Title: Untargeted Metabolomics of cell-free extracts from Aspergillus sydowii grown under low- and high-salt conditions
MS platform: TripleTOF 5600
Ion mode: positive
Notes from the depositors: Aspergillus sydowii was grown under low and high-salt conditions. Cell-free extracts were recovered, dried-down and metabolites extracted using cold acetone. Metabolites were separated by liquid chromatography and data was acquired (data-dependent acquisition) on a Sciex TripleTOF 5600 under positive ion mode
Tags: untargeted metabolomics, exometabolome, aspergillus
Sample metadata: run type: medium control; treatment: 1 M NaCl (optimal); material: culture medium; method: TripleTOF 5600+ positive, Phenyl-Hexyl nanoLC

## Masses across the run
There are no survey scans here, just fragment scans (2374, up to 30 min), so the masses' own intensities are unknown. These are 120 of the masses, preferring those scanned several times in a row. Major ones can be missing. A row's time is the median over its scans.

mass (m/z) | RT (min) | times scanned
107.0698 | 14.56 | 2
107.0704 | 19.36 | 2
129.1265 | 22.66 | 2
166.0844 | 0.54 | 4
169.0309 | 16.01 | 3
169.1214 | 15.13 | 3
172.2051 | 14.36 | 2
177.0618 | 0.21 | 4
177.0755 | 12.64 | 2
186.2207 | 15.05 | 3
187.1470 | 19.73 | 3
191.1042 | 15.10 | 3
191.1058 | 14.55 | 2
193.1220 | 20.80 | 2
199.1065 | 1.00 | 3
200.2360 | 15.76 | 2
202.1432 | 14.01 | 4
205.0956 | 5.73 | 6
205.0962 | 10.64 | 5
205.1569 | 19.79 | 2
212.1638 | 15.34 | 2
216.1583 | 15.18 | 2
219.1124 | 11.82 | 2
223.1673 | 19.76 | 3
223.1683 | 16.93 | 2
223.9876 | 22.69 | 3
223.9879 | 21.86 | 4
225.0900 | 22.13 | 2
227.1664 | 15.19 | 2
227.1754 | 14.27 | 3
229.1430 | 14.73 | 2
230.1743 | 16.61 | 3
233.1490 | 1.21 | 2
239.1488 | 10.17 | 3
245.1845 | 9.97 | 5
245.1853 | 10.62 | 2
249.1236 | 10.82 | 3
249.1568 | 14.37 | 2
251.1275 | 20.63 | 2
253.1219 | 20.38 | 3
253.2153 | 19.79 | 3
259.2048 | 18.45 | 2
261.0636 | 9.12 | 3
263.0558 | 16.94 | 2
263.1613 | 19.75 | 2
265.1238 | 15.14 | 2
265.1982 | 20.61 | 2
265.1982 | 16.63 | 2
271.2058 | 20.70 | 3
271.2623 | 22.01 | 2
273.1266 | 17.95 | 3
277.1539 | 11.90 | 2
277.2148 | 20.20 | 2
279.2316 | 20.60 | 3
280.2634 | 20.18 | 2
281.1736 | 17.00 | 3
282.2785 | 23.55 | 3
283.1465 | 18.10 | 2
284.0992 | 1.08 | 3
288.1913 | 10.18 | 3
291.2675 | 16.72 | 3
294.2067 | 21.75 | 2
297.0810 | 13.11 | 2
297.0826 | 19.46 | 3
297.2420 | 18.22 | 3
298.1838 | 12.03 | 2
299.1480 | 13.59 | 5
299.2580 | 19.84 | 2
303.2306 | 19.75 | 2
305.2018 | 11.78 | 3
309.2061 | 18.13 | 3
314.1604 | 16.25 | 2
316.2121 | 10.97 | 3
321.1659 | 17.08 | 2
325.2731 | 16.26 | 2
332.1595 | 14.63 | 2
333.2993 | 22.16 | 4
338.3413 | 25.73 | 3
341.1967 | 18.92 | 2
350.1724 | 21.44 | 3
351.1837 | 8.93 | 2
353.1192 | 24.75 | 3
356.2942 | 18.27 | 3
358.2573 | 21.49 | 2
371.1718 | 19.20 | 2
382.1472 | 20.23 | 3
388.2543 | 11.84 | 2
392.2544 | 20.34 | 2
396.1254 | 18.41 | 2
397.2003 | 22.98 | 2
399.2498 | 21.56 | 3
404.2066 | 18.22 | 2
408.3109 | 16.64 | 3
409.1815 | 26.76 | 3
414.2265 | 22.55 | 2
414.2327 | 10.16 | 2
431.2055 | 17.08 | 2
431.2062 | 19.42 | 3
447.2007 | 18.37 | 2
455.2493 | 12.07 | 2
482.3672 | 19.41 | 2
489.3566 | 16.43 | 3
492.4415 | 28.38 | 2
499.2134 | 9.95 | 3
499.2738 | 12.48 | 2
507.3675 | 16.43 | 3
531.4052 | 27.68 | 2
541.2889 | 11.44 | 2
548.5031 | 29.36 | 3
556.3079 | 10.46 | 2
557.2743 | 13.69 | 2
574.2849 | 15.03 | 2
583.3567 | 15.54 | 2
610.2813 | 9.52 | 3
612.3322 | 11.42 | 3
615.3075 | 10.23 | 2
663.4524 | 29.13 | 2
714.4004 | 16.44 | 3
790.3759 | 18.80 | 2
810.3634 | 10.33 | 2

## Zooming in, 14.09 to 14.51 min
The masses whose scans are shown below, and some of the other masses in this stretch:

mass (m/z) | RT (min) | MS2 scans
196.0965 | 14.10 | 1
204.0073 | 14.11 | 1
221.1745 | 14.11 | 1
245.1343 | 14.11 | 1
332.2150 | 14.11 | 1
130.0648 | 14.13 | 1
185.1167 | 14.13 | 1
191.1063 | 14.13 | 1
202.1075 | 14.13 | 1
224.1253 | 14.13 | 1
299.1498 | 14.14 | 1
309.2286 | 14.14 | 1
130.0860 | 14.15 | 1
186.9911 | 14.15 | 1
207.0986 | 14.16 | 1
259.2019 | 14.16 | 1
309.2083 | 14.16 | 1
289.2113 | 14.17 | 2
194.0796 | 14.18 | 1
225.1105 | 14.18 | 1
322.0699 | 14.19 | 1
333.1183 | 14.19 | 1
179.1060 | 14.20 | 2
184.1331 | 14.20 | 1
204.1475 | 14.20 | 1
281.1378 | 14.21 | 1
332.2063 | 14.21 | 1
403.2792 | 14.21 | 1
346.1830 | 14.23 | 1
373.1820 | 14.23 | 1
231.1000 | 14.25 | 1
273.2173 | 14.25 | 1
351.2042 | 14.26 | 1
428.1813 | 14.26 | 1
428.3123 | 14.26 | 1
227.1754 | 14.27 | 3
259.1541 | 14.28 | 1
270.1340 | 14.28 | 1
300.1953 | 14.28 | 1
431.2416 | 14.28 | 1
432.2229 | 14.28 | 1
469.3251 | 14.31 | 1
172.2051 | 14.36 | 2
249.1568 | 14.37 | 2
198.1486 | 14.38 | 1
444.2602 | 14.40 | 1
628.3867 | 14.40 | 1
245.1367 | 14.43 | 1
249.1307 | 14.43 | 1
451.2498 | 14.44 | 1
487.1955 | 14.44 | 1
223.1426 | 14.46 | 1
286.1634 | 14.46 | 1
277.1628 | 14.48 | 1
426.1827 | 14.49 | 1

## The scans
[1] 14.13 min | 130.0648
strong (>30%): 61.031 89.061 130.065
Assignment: Ion formula probably C9H8N+. Some main peaks are unassigned, so the spectrum may be mixed.

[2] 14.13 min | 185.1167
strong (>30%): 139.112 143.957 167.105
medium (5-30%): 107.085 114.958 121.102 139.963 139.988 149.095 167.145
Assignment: Neutral losses: H2O to 167.105, 2 H2O to 149.095, CH2O2 to 139.112, CH2O2 + H2O to 121.102.

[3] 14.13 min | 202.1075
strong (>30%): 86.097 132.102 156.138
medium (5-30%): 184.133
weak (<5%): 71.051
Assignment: C9H16NO4+; most likely C9H15NO4 as [M+H]+. No structure assigned. Estimated probability 0.86. Likely class: Carboxylic acids and derivatives.
Peak assignments: 71.051 C4H7O+ | 86.097 C5H12N+ | 132.102 C6H14NO2+ (loss of C3H2O2)

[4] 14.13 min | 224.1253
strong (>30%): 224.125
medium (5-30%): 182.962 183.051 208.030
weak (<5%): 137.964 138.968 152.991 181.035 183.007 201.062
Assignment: Composition C10H19NNaO3+; not identified further. This ion alone may not settle the call.

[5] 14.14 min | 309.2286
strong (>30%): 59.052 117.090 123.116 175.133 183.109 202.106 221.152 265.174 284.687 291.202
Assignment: Ion formula probably C15H33O6+. This scan alone may not settle the call.

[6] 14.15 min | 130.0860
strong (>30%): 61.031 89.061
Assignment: Composition C6H12NO2+; not identified further. Estimated probability 1.00.
Peak assignments: 89.061 C4H9O2+ (loss of C2H3N)

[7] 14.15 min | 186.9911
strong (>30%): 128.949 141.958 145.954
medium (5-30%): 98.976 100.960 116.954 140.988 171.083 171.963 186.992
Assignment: Reads as inorganic or metal-containing ion. Estimated probability 0.80.

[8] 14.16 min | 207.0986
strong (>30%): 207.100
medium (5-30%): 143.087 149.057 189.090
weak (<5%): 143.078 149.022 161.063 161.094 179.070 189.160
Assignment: C10H16NaO3+; most likely C10H16O3 as [M+Na]+. No structure assigned. This ion alone may not settle the call. Estimated probability 0.81.
Peak assignments: 149.022 C6H6NaO3+ (loss of C4H10) | 149.057 C7H10NaO2+ (loss of C3H6O) | 161.094 C9H14NaO+ (loss of CH2O2) | 179.070 C8H12NaO3+ (loss of C2H4) | 189.090 C10H14NaO2+ (loss of H2O) | 207.100 C10H16NaO3+ precursor

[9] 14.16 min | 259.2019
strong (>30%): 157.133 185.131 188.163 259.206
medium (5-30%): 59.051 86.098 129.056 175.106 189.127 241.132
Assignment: Tentative formulas, best first: C13H27N2O3+, score 0.32. Small ions: 59.051 C3H7O+.

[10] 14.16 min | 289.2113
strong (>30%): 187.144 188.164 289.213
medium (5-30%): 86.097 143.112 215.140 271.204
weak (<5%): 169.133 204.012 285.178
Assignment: C14H29N2O4+; most likely C14H28N2O4 as [M+H]+. No structure assigned. Estimated probability 0.98. Likely class: Carboxylic acids and derivatives.
Peak assignments: 86.097 C5H12N+ | 169.133 C9H17N2O+ | 187.144 C9H19N2O2+ | 188.164 C10H22NO2+ | 215.140 C10H19N2O3+ (loss of C4H10O) | 271.204 C14H27N2O3+ (loss of H2O) | 289.213 C14H29N2O4+ precursor

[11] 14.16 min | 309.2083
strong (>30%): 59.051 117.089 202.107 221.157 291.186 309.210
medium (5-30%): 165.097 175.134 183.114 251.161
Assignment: No annotation.

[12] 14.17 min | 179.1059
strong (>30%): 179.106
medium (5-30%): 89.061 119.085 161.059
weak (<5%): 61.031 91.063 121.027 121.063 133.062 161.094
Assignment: C11H15O2+; most likely C11H14O2 as [M+H]+. No structure assigned.

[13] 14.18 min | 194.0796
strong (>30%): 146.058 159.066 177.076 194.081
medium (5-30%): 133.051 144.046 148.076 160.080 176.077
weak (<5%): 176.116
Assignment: Composition C10H12NO3+; not identified further. This scan alone may not settle the call. Some main peaks are unassigned, so the spectrum may be mixed.

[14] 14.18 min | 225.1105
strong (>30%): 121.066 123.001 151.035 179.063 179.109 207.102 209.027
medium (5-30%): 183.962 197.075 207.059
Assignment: Ion formula probably C12H17O4+. This scan alone may not settle the call.

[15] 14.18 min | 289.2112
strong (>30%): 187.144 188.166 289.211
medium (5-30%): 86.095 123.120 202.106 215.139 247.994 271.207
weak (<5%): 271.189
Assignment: C14H29N2O4+; most likely C14H28N2O4 as [M+H]+. No structure assigned. Estimated probability 0.98. Likely class: Carboxylic acids and derivatives.
Peak assignments: 86.095 C5H12N+ | 187.144 C9H19N2O2+ | 188.166 C10H22NO2+ | 202.106 C9H16NO4+ (loss of C5H13N) | 215.139 C10H19N2O3+ (loss of C4H10O) | 289.211 C14H29N2O4+ precursor

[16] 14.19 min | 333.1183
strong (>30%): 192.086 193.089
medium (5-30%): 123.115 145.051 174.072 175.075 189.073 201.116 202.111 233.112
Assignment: C18H16F3N2O+ fits the precursor's mass; [M+H]+ of C18H15F3N2O. Structure not assigned.
Peak assignments: 175.075 C9H10F3+ | 189.073 C12H10FO+

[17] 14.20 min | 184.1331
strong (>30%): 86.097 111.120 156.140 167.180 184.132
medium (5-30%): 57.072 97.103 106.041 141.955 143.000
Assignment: C10H18NO2+; most likely C10H17NO2 as [M+H]+. No structure assigned. This scan alone may not settle the call. Estimated probability 0.80.
Peak assignments: 86.097 C5H12N+ (loss of C5H6O2) | 97.103 C7H13+ (loss of C3H5NO2) | 156.140 C9H18NO+ (loss of CO) | 184.132 C10H18NO2+ precursor
Candidates for C10H17NO2 [M+H]+, with the chance of each: Methyprylon, CCC1(CC)C(=O)NCC(C)C1=O (0.24) | 1-butylazepane-2,5-dione, CCCCN1CCC(=O)CCC1=O (0.06) | none of these (0.70)

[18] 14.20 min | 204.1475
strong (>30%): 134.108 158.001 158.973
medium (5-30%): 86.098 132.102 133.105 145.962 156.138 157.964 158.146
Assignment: Ion formula probably C10H20NO3+. What was isolated is the M+2 isotope of that ion.

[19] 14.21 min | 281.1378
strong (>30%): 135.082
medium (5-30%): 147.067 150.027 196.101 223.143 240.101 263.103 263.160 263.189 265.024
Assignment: Ion formula probably C15H21O5+. This scan alone may not settle the call.

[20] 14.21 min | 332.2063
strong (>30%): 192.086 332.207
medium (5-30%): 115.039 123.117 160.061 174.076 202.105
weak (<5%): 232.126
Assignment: Tentative formulas, best first: C16H30NO6+, score 0.64. Under C16H30NO6+: peaks explained: 202.105 C9H16NO4+, 192.086 C7H14NO5+, 174.076 C7H12NO4+, 160.061 C6H10NO4+, 123.117 C9H15+, 115.039 C5H7O3+.

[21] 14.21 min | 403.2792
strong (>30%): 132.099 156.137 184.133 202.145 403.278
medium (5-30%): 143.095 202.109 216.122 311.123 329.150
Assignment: Composition C20H39N2O6+; not identified further. Estimated probability 1.00. Likely class: Carboxylic acids and derivatives.
Peak assignments: 156.137 C9H18NO+ | 184.133 C10H18NO2+ | 202.109 C9H16NO4+ | 202.145 C10H20NO3+ | 216.122 C10H18NO4+ | 403.278 C20H39N2O6+ precursor

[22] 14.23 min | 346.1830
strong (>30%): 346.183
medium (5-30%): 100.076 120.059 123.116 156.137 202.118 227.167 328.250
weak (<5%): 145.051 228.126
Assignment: Unassigned.

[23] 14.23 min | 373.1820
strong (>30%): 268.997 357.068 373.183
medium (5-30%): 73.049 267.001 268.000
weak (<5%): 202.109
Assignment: Ion formula probably C16H30NaO8+. This ion alone may not settle the call. Some main peaks are unassigned, so the spectrum may be mixed.

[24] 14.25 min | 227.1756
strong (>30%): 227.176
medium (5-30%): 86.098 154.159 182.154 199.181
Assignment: Composition C12H23N2O2+; not identified further. Estimated probability 1.00. Likely class: Carboxylic acids and derivatives. Possibly formed in the source.
Peak assignments: 86.098 C5H12N+ | 154.159 C10H20N+ (loss of C2H3NO2) | 182.154 C11H20NO+ (loss of CH3NO) | 199.181 C11H23N2O+ (loss of CO) | 227.176 C12H23N2O2+ precursor

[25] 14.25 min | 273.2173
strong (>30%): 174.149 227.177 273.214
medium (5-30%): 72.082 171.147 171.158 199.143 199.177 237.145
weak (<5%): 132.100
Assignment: Tentative formulas, best first: C14H29N2O3+, score 0.56. Top candidate: [M+H]+ of C14H28N2O3. Under C14H29N2O3+: assigned product ions: 227.177 C12H23N2O2+, 199.143 C10H19N2O2+, 174.149 C9H20NO2+, 72.082 C4H10N+. Neutral losses: C2H6O to 227.177.

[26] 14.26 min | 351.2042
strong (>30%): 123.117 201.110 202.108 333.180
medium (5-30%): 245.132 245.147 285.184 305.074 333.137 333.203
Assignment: No annotation.

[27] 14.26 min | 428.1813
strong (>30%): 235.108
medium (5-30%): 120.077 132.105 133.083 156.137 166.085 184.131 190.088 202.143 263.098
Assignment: [M+H]+ of C22H25N3O6; probably Asp-Phe-Phe, NC(CC(=O)O)C(=O)NC(Cc1ccccc1)C(=O)NC(Cc1ccccc1)C(=O)O or a near isomer. Estimated probability 0.73. Likely class: Polypeptides.
Peak assignments: 120.077 C3H10N3O2+ | 156.137 C9H18NO+ | 166.085 C9H12NO2+ | 190.088 C11H12NO2+ | 202.143 C10H20NO3+ | 235.108 C12H15N2O3+

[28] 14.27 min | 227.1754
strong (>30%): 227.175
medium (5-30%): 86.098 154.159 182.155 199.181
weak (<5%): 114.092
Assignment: Composition C12H23N2O2+; not identified further. Estimated probability 1.00. Likely class: Carboxylic acids and derivatives. Possibly formed in the source.
Peak assignments: 86.098 C5H12N+ | 114.092 C6H12NO+ | 154.159 C10H20N+ (loss of C2H3NO2) | 182.155 C11H20NO+ (loss of CH3NO) | 199.181 C11H23N2O+ (loss of CO) | 227.175 C12H23N2O2+ precursor

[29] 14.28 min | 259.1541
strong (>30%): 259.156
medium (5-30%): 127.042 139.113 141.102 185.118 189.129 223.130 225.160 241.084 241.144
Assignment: Neutral losses: H2O to 241.144.

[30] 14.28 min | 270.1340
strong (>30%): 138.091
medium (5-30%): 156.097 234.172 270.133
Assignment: Ion formula probably C13H20NO5+. Estimated probability 0.57.
Peak assignments: 138.091 C8H12NO+ | 270.133 C13H20NO5+ precursor

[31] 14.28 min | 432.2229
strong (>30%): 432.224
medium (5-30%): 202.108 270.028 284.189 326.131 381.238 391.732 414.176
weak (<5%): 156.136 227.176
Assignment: No confident match or formula.

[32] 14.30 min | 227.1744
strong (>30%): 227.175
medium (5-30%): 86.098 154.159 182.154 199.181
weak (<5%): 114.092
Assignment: Composition C12H23N2O2+; not identified further. Estimated probability 1.00. Likely class: Carboxylic acids and derivatives. Possibly formed in the source.
Peak assignments: 86.098 C5H12N+ | 114.092 C6H12NO+ | 154.159 C10H20N+ (loss of C2H3NO2) | 182.154 C11H20NO+ (loss of CH3NO) | 199.181 C11H23N2O+ (loss of CO) | 227.175 C12H23N2O2+ precursor

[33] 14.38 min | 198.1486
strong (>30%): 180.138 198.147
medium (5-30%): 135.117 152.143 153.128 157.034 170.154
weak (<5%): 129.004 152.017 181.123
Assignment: Composition C11H20NO2+; not identified further. Estimated probability 1.00.
Peak assignments: 135.117 C10H15+ (loss of CH5NO2) | 152.143 C10H18N+ (loss of CH2O2) | 153.128 C10H17O+ (loss of CH3NO) | 170.154 C10H20NO+ (loss of CO) | 180.138 C11H18NO+ (loss of H2O) | 181.123 C11H17O2+ (loss of NH3) | 198.147 C11H20NO2+ precursor
Candidates for C11H19NO2 [M+H]+, with the chance of each: azacyclododecane-2,12-dione, O=C1CCCCCCCCCC(=O)N1 (0.15) | none of these (0.85)

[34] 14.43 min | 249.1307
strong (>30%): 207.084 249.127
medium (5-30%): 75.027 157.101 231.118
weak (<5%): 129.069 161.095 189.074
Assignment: Tentative formulas, best first: C15H21OS+, score 0.55. Under C15H21OS+: assigned ions: 231.118 C15H19S+, 207.084 C12H15OS+, 189.074 C12H13S+, 161.095 C11H13O+, 157.101 C12H13+, 129.069 C10H9+, 75.027 C3H7S+. Neutral losses: C3H6 to 207.084.

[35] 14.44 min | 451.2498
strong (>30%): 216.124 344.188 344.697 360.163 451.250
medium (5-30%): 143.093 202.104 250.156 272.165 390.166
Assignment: Unknown.

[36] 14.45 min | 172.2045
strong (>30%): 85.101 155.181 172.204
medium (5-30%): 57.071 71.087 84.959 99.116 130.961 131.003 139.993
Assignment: Composition C11H26N+; not identified further. Estimated probability 1.00. Likely class: Organonitrogen compounds.
Peak assignments: 57.071 C4H9+ | 71.087 C5H11+ | 85.101 C6H13+ (loss of C5H13N) | 99.116 C7H15+ (loss of C4H11N) | 155.181 C11H23+ (loss of NH3) | 172.204 C11H26N+ precursor

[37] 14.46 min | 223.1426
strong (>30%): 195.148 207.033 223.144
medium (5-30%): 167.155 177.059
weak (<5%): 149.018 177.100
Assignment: Composition C12H19N2O2+; not identified further. Estimated probability 0.97.
Peak assignments: 167.155 C10H19N2+ (loss of C2O2) | 195.148 C11H19N2O+ (loss of CO) | 223.144 C12H19N2O2+ precursor

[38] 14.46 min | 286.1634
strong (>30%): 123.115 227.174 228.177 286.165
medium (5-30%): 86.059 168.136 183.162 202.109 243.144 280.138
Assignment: Ion formula probably C14H24NO5+. This ion alone may not settle the call.

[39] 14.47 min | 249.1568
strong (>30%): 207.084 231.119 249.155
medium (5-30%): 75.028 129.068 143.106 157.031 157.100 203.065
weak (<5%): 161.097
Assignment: Composition C12H22N2NaO2+; not identified further. This ion alone may not settle the call.

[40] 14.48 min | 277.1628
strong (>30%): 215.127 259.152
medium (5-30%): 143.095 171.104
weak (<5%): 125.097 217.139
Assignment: C13H25O6+; most likely C13H24O6 as [M+H]+. No structure assigned. This scan alone may not settle the call. Estimated probability 0.88.
Peak assignments: 125.097 C8H13O+ | 215.127 C11H19O4+ (loss of C2H6O2) | 259.152 C13H23O5+ (loss of H2O)
Candidates for C13H24O6 [M+H]+, with the chance of each: bis(2-hydroxyethyl) nonanedioate, O=C(CCCCCCCC(=O)OCCO)OCCO (0.39) | 9-[2-(2-hydroxyethoxy)ethoxy]-9-oxononanoic acid, O=C(O)CCCCCCCC(=O)OCCOCCO (0.08) | none of these (0.53)

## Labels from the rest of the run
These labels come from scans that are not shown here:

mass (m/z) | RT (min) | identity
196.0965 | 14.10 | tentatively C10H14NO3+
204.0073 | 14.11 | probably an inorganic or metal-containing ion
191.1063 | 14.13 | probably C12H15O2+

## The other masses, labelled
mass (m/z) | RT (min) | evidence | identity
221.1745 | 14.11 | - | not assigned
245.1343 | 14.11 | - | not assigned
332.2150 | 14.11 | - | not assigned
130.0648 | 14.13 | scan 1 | tentatively C9H8N+ (the spectrum may be mixed)
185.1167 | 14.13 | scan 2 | not assigned
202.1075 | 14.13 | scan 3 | probably C9H15NO4 [M+H]+
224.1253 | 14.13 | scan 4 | probably C10H19NNaO3+
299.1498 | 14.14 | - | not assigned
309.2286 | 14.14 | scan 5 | tentatively C15H33O6+
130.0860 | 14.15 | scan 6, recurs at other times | C6H12NO2+ (perhaps background, or a peak's tail)
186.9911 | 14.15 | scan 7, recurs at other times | probably an inorganic or metal-containing ion (perhaps background, or a peak's tail)
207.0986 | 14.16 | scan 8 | probably C10H16O3 [M+Na]+
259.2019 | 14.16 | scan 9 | not assigned
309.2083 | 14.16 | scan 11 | not assigned
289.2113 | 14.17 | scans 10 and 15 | probably C14H28N2O4 [M+H]+
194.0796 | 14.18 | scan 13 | probably C10H12NO3+ (the spectrum may be mixed)
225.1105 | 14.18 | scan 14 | tentatively C12H17O4+
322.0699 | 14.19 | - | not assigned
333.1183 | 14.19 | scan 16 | probably C18H15F3N2O [M+H]+
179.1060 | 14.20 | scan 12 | probably C11H14O2 [M+H]+
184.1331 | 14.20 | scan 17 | probably C10H17NO2 [M+H]+
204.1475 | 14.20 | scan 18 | perhaps an isotope peak of C10H20NO3+
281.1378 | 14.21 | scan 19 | tentatively C15H21O5+
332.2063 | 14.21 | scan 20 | not assigned
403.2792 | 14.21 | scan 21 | C20H39N2O6+
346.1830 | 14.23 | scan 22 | not assigned
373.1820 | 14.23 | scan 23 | tentatively C16H30NaO8+ (the spectrum may be mixed)
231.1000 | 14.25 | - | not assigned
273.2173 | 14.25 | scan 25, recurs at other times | not assigned (perhaps background, or a peak's tail)
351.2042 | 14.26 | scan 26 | not assigned
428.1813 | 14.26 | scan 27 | likely Asp-Phe-Phe or an isomer, C22H25N3O6 [M+H]+
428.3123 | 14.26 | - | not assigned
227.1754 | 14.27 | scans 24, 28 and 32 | C12H23N2O2+
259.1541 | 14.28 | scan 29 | not assigned
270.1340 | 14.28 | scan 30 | tentatively C13H20NO5+
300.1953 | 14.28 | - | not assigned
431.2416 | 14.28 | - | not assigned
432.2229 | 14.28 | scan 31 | not assigned
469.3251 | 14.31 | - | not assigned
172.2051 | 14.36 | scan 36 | C11H26N+
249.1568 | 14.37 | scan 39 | probably C12H22N2NaO2+
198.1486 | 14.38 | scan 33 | C11H20NO2+
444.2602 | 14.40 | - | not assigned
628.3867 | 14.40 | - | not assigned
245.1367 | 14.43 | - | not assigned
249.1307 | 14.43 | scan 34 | not assigned
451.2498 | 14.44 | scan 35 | not assigned
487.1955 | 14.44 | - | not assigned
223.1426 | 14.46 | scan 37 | C12H19N2O2+
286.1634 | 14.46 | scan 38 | tentatively C14H24NO5+
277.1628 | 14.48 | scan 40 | probably C13H24O6 [M+H]+
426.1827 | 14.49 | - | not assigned